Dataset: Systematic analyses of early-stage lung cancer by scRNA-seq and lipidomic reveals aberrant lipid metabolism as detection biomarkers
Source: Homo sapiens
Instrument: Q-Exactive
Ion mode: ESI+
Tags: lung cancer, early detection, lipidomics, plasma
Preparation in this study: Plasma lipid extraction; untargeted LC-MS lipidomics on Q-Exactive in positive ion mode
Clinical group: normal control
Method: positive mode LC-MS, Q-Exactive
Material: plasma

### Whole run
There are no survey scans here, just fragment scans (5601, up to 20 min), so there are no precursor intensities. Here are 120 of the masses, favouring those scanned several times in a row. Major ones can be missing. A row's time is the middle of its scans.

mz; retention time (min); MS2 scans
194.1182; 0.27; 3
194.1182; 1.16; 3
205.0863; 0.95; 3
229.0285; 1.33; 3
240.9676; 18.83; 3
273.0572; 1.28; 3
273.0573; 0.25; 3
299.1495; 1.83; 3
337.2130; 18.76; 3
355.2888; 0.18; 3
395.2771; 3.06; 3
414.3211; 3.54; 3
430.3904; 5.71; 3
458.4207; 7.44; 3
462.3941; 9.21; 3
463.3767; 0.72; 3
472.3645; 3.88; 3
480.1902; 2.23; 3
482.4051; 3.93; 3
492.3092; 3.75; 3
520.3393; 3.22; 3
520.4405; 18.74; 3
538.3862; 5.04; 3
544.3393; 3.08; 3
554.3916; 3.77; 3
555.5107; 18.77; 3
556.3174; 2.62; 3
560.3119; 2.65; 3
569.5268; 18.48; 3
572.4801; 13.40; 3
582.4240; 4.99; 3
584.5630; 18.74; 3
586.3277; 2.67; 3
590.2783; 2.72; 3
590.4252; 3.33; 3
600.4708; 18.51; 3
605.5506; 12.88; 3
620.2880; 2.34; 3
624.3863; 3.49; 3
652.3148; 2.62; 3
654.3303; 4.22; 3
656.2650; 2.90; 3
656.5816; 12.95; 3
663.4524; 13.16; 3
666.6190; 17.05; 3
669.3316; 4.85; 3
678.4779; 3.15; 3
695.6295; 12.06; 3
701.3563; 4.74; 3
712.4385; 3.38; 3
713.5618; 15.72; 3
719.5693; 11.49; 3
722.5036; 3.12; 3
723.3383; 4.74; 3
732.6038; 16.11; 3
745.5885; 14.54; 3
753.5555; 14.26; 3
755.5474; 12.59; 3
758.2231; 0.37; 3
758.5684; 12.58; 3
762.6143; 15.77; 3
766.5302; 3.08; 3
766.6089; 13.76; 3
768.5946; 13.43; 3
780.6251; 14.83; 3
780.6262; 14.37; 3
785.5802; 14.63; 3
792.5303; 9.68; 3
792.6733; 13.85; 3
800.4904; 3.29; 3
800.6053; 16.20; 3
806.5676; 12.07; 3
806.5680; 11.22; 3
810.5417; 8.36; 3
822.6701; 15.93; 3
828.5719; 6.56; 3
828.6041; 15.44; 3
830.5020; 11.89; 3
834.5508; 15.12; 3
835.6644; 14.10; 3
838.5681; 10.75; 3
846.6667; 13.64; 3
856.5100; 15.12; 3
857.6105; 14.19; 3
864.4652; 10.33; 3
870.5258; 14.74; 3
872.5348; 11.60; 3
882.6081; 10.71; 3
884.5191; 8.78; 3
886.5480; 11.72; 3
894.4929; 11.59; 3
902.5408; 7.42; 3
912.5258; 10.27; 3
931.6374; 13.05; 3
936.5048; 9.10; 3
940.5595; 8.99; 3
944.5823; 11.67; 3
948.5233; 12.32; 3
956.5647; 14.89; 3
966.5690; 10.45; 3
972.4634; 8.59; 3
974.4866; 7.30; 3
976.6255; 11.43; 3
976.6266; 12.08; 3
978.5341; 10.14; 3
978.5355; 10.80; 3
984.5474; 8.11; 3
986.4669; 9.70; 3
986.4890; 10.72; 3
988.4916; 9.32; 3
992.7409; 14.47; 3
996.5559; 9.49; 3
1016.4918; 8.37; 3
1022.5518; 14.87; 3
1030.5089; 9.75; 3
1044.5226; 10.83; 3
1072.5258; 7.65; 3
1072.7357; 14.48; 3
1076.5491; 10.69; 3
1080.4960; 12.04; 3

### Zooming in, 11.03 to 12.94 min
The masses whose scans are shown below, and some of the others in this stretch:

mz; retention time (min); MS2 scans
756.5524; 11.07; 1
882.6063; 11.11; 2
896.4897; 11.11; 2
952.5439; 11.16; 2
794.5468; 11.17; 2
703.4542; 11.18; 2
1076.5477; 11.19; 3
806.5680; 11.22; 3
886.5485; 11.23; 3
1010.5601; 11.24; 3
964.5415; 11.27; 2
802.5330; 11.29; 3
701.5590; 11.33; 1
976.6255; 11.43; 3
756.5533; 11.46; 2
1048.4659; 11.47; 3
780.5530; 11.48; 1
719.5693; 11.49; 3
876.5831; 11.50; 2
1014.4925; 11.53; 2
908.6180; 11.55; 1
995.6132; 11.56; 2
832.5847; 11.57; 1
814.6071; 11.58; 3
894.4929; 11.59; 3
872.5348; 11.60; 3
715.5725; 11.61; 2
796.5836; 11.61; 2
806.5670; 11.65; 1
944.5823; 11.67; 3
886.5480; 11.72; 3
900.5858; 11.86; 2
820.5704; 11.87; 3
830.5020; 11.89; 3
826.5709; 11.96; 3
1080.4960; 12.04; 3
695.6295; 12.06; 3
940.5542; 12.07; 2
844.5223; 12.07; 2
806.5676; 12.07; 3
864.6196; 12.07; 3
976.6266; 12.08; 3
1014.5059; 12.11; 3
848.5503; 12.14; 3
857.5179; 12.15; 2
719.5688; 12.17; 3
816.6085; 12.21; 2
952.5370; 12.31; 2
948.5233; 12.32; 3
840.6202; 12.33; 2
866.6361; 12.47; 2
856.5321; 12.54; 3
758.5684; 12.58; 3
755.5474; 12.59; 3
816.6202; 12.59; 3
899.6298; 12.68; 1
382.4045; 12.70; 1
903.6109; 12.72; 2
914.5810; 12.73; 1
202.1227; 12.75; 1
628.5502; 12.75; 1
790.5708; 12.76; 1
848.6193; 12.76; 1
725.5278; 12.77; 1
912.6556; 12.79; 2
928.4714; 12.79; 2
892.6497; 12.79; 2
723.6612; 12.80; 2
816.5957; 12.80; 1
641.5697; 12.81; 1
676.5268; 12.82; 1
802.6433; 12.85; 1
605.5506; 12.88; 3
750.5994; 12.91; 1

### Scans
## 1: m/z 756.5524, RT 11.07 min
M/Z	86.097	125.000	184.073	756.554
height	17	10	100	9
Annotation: Fragments are those of a phosphatidylcholine. Mass fits PC 34:3, C42H78NO8P, as [M+H]+.
Peaks:
  756.554: C42H79NO8P+ precursor
  125.000: C2H6O4P+
  86.097: C5H12N+

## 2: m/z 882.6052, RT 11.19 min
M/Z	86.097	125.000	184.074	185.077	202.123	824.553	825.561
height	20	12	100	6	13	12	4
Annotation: [M+H]+ of PC 44:10, C52H84NO8P (rule-based lipid annotation). Only the total of carbons and double bonds is known.
Peaks:
  202.123: C13H16NO+
  125.000: C2H6O4P+
  86.097: C5H12N+

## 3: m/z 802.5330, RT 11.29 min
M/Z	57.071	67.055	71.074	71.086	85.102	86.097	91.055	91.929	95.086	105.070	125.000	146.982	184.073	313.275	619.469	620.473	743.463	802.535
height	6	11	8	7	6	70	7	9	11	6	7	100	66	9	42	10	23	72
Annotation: Ion formula C44H78NNaO8P+; adduct and structure open. Class: Glycerophospholipids.
Peaks:
  802.535: C44H78NNaO8P+ precursor
  743.463: C41H69NaO8P+
  313.275: C19H37O3+
  146.982: C2H5NaO4P+
  105.070: C8H9+
  95.086: C7H11+
  91.055: C7H7+
  86.097: C5H12N+
  85.102: C6H13+
  71.086: C5H11+
  67.055: C5H7+
  57.071: C4H9+

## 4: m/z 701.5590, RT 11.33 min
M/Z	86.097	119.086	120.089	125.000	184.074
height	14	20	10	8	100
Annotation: Level 3: SM 34:2;O2 | C39H77N2O6P | [M+H]+. Only the total of carbons and double bonds is known.
Peaks:
  125.000: C2H6O4P+
  119.086: C9H11+
  86.097: C5H12N+

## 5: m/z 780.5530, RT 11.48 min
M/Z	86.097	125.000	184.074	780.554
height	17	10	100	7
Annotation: [M+H]+ of PC 36:5, C44H78NO8P (rule-based lipid annotation). Only the total of carbons and double bonds is known.
Peaks:
  780.554: C44H79NO8P+ precursor
  125.000: C2H6O4P+
  86.097: C5H12N+

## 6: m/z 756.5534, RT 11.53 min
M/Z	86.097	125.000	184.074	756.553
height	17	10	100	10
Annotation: phosphatidylcholine; PC 34:3; C42H78NO8P; [M+H]+. Sum composition; the individual chains are not resolved.
Peaks:
  756.553: C42H79NO8P+ precursor
  125.000: C2H6O4P+
  86.097: C5H12N+

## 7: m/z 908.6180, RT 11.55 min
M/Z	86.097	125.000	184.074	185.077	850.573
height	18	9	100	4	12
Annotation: Level 3: PC 46:11 | C54H86NO8P | [M+H]+. Only the total of carbons and double bonds is known.
Peaks:
  850.573: C51H81NO7P+
  125.000: C2H6O4P+
  86.097: C5H12N+

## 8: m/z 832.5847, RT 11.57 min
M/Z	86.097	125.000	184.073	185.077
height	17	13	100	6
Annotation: phosphatidylcholine; PC 40:7; C48H82NO8P; [M+H]+. Only the total of carbons and double bonds is known.
Peaks:
  125.000: C2H6O4P+
  86.097: C5H12N+

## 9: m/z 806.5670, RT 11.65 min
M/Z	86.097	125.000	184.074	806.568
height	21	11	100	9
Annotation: [M+H]+ of PC 38:6, C46H80NO8P.
Peaks:
  806.568: C46H81NO8P+ precursor
  125.000: C2H6O4P+
  86.097: C5H12N+

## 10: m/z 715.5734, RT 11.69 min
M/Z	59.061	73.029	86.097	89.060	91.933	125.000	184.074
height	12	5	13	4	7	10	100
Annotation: SM 35:2;O2, C40H79N2O6P, [M+H]+; sphingomyelin by its class-specific fragments.
Peaks:
  125.000: C2H6O4P+
  86.097: C5H12N+
  73.029: C3H5O2+
  59.061: C2H7N2+

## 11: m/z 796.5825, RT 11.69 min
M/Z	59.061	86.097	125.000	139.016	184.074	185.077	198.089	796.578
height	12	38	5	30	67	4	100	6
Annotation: Ion formula C45H83NO8P+; adduct and structure open. Class: Glycerophospholipids.
Peaks:
  198.089: C6H17NO4P+
  139.016: C3H8O4P+
  125.000: C2H6O4P+
  86.097: C5H12N+

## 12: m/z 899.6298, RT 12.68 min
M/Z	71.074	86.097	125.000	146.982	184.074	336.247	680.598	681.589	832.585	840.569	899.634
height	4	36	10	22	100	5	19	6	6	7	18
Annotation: Best ion formula, uncertain: C45H92N2O13P+. Another ion of the same compound would help confirm this.
Peaks:
  899.634: C45H92N2O13P+ precursor
  840.569: C42H83NO13P+
  681.589: C37H82N2O6P+
  680.598: C38H83NO6P+
  125.000: C2H6O4P+
  86.097: C5H12N+

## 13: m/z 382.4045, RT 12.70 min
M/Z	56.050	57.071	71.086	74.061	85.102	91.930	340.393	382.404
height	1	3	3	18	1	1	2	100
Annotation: [M+H]+ of C25H51NO; a weak lead is N-docosyl-N-methylacetamide, CCCCCCCCCCCCCCCCCCCCCCN(C)C(C)=O or something close to it.
Peaks:
  382.404: C25H52NO+ precursor
  340.393: C23H50N+
  85.102: C6H13+
  74.061: C3H8NO+
  71.086: C5H11+
  57.071: C4H9+
  56.050: C3H6N+

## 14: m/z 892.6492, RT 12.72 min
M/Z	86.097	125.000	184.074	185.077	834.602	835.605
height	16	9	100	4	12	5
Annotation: Best ion formula, uncertain: C51H91NO9P+.
Peaks:
  834.602: C48H85NO8P+
  125.000: C2H6O4P+
  86.097: C5H12N+

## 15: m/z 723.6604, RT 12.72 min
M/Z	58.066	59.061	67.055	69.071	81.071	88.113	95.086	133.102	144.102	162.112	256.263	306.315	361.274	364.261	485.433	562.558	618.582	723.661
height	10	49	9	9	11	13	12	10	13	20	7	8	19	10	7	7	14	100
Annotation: Small ions: 133.102 C10H13+, 95.086 C7H11+, 88.113 C5H14N+, 81.071 C6H9+, 69.071 C5H9+, 67.055 C5H7+, 59.061 C2H7N2+, 58.066 C3H8N+. Candidate ion formulas, none certain: C44H87N2O5+, score 0.26. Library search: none.

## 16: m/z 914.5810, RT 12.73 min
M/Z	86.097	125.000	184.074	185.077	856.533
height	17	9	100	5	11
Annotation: Tentatively the lipid PC 44:10;O2 (C52H84NO10P, [M+H]+).
Peaks:
  856.533: C49H77O10P+•
  125.000: C2H6O4P+
  86.097: C5H12N+

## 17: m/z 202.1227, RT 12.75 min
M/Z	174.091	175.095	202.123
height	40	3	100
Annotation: Tentatively 6-ethoxy-2,4-dimethylquinoline, CCOc1ccc2nc(C)cc(C)c2c1 (C13H15NO, [M+H]+). Class: Quinolines and derivatives.
Peaks:
  202.123: C13H16NO+ precursor
  174.091: C11H12NO+
Chance of each structure for C13H15NO [M+H]+:
  6-ethoxy-2,4-dimethylquinoline, CCOc1ccc2nc(C)cc(C)c2c1 0.67
  other 0.33

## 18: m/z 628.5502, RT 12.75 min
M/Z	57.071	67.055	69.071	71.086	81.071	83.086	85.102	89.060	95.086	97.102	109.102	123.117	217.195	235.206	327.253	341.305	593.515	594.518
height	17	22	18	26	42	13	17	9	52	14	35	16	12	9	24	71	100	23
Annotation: Best ion formula, uncertain: C37H74NO6+.
Peaks:
  593.515: C37H69O5+
  341.305: C21H41O3+
  327.253: C19H35O4+
  235.206: C16H27O+
  217.195: C16H25+
  123.117: C9H15+
  109.102: C8H13+
  97.102: C7H13+
  95.086: C7H11+
  85.102: C6H13+
  83.086: C6H11+
  81.071: C6H9+
  71.086: C5H11+
  69.071: C5H9+
  67.055: C5H7+
  57.071: C4H9+

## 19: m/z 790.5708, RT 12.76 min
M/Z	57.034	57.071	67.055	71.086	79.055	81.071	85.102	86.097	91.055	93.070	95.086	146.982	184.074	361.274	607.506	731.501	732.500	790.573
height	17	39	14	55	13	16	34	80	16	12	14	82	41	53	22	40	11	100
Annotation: Tentatively the lipid PC O-36:4 (C44H82NO7P, [M+Na]+).
Peaks:
  790.573: C44H82NNaO7P+ precursor
  732.500: C40H72NNaO7P+
  731.501: C41H73NaO7P+
  146.982: C2H5NaO4P+
  95.086: C7H11+
  93.070: C7H9+
  91.055: C7H7+
  86.097: C5H12N+
  85.102: C6H13+
  81.071: C6H9+
  79.055: C6H7+
  71.086: C5H11+
  67.055: C5H7+
  57.071: C4H9+
  57.034: C3H5O+

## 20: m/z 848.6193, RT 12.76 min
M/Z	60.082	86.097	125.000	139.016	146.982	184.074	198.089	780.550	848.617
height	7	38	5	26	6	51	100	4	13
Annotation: Likely formula C49H86NO8P ([M+H]+, ion C49H87NO8P+). Class: Glycerophospholipids. A better scan would help confirm this.
Peaks:
  848.617: C49H87NO8P+ precursor
  198.089: C6H17NO4P+
  139.016: C3H8O4P+
  125.000: C2H6O4P+
  86.097: C5H12N+
  60.082: C3H10N+

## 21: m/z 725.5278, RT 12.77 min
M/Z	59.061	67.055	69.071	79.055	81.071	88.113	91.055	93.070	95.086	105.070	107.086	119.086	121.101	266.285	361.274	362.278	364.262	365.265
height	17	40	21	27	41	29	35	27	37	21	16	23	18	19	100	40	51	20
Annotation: Likely the lipid PE O-36:5 (C41H74NO7P, [M+H]+). What was isolated is the M+1 isotope of that ion.

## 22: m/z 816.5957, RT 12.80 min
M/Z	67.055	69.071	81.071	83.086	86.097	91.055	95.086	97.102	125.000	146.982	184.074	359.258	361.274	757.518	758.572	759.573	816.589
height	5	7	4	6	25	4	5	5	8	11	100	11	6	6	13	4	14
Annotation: Small ions: 86.097 C5H12N+, 83.086 C6H11+, 69.071 C5H9+. No confident formula. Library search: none.

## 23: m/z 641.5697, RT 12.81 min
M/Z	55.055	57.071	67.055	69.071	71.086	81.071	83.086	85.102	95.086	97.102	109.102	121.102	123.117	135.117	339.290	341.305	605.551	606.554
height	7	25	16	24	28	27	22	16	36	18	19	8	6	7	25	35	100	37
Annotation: Best ion formula, uncertain: C39H77O6+.
Peaks:
  605.551: C39H73O4+
  341.305: C21H41O3+
  339.290: C21H39O3+
  135.117: C10H15+
  123.117: C9H15+
  121.102: C9H13+
  109.102: C8H13+
  97.102: C7H13+
  95.086: C7H11+
  85.102: C6H13+
  83.086: C6H11+
  81.071: C6H9+
  71.086: C5H11+
  69.071: C5H9+
  67.055: C5H7+
  57.071: C4H9+
  55.055: C4H7+

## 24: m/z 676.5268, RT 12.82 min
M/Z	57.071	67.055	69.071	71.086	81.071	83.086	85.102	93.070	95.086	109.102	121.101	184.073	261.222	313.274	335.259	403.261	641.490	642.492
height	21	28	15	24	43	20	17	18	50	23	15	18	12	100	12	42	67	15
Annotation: Precursor loses H2O + NH3 to 641.490. Candidate ion formulas, none certain: C37H75NO7P+, score 0.76. If right, neutral C37H74NO7P, [M+H]+. Assuming C37H75NO7P+: fragment formulas: 641.490 C37H70O6P+, 403.261 C21H40O5P+, 335.259 C21H35O3+, 313.274 C19H37O3+, 261.222 C18H29O+, 121.101 C9H13+, 109.102 C8H13+, 95.086 C7H11+, 93.070 C7H9+, 85.102 C6H13+, 83.086 C6H11+, 81.071 C6H9+, 71.086 C5H11+, 69.071 C5H9+, 67.055 C5H7+, 57.071 C4H9+. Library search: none.

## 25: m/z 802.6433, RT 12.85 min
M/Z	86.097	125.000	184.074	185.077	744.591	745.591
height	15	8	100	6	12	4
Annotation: Tentatively the lipid SM 39:3;O3 (C44H85N2O7P, [M+NH4]+).
Peaks:
  745.591: C41H82N2O7P+
  744.591: C42H83NO7P+
  125.000: C2H6O4P+
  86.097: C5H12N+

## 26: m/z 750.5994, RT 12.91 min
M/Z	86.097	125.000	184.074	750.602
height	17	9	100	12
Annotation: Candidate ion formulas, none certain: C41H85NO8P+, score 0.68. If right, neutral C41H84NO8P, [M+H]+. Assuming C41H85NO8P+: assigned ions: 125.000 C2H6O4P+, 86.097 C5H12N+. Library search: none.

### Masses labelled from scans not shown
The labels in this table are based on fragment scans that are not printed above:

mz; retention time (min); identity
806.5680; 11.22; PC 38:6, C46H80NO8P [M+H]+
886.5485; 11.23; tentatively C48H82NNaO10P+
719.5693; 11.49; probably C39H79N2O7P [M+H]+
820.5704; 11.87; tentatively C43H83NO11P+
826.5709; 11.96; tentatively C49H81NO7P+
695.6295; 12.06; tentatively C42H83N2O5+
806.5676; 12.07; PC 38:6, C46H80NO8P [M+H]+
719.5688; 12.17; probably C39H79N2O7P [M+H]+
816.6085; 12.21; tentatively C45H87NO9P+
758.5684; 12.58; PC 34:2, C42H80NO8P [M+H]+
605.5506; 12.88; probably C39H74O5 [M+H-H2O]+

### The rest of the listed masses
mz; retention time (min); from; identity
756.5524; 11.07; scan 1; PC 34:3, C42H78NO8P [M+H]+
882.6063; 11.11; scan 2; PC 44:10, C52H84NO8P [M+H]+
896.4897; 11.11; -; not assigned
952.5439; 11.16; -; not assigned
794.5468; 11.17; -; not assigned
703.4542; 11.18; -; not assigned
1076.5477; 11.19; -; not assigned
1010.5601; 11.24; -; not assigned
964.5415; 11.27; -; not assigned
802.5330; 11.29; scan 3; C44H78NNaO8P+
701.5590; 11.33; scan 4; SM 34:2;O2, C39H77N2O6P [M+H]+
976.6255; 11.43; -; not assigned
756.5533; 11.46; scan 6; PC 34:3, C42H78NO8P [M+H]+
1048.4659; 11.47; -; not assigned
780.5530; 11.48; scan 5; PC 36:5, C44H78NO8P [M+H]+
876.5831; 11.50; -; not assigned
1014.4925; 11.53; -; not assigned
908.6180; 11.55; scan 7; PC 46:11, C54H86NO8P [M+H]+
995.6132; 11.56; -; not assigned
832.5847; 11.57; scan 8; PC 40:7, C48H82NO8P [M+H]+
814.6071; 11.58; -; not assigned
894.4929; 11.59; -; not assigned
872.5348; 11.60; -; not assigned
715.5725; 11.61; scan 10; SM 35:2;O2, C40H79N2O6P [M+H]+
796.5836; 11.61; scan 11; C45H83NO8P+
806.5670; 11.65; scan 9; PC 38:6, C46H80NO8P [M+H]+
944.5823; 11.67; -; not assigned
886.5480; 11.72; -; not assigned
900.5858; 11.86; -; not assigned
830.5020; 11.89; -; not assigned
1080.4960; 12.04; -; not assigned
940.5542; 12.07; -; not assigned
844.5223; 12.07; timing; probably [M+K]+ of the molecule that gives 806.5676 (PC 38:6)
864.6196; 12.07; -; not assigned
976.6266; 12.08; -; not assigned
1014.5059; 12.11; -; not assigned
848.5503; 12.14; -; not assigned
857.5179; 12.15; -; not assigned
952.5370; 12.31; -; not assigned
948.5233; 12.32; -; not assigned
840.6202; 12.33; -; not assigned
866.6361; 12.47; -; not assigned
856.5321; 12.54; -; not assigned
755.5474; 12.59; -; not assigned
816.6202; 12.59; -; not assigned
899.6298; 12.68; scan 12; tentatively C45H92N2O13P+
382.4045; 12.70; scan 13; tentatively N-docosyl-N-methylacetamide or an isomer, C25H51NO [M+H]+
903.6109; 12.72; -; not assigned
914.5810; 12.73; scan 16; tentatively PC 44:10;O2, C52H84NO10P [M+H]+
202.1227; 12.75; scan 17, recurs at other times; tentatively 6-ethoxy-2,4-dimethylquinoline, C13H15NO [M+H]+ (perhaps background, or a peak's tail)
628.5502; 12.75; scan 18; tentatively C37H74NO6+
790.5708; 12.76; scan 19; tentatively PC O-36:4, C44H82NO7P [M+Na]+
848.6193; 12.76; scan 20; probably C49H86NO8P [M+H]+
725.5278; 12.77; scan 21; perhaps an isotope peak of C41H75NO7P+
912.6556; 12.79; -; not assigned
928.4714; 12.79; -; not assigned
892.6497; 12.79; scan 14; tentatively C51H91NO9P+
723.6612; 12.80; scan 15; not assigned
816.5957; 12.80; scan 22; not assigned
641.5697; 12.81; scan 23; tentatively C39H77O6+
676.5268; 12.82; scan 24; not assigned
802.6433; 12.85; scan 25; tentatively SM 39:3;O3, C44H85N2O7P [M+NH4]+
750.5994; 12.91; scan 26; not assigned

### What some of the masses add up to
- At 12.07 min, 2 masses probably come from one molecule, PC 38:6 (C46H80NO8P): 806.5676 [M+H]+ and 844.5223 [M+K]+.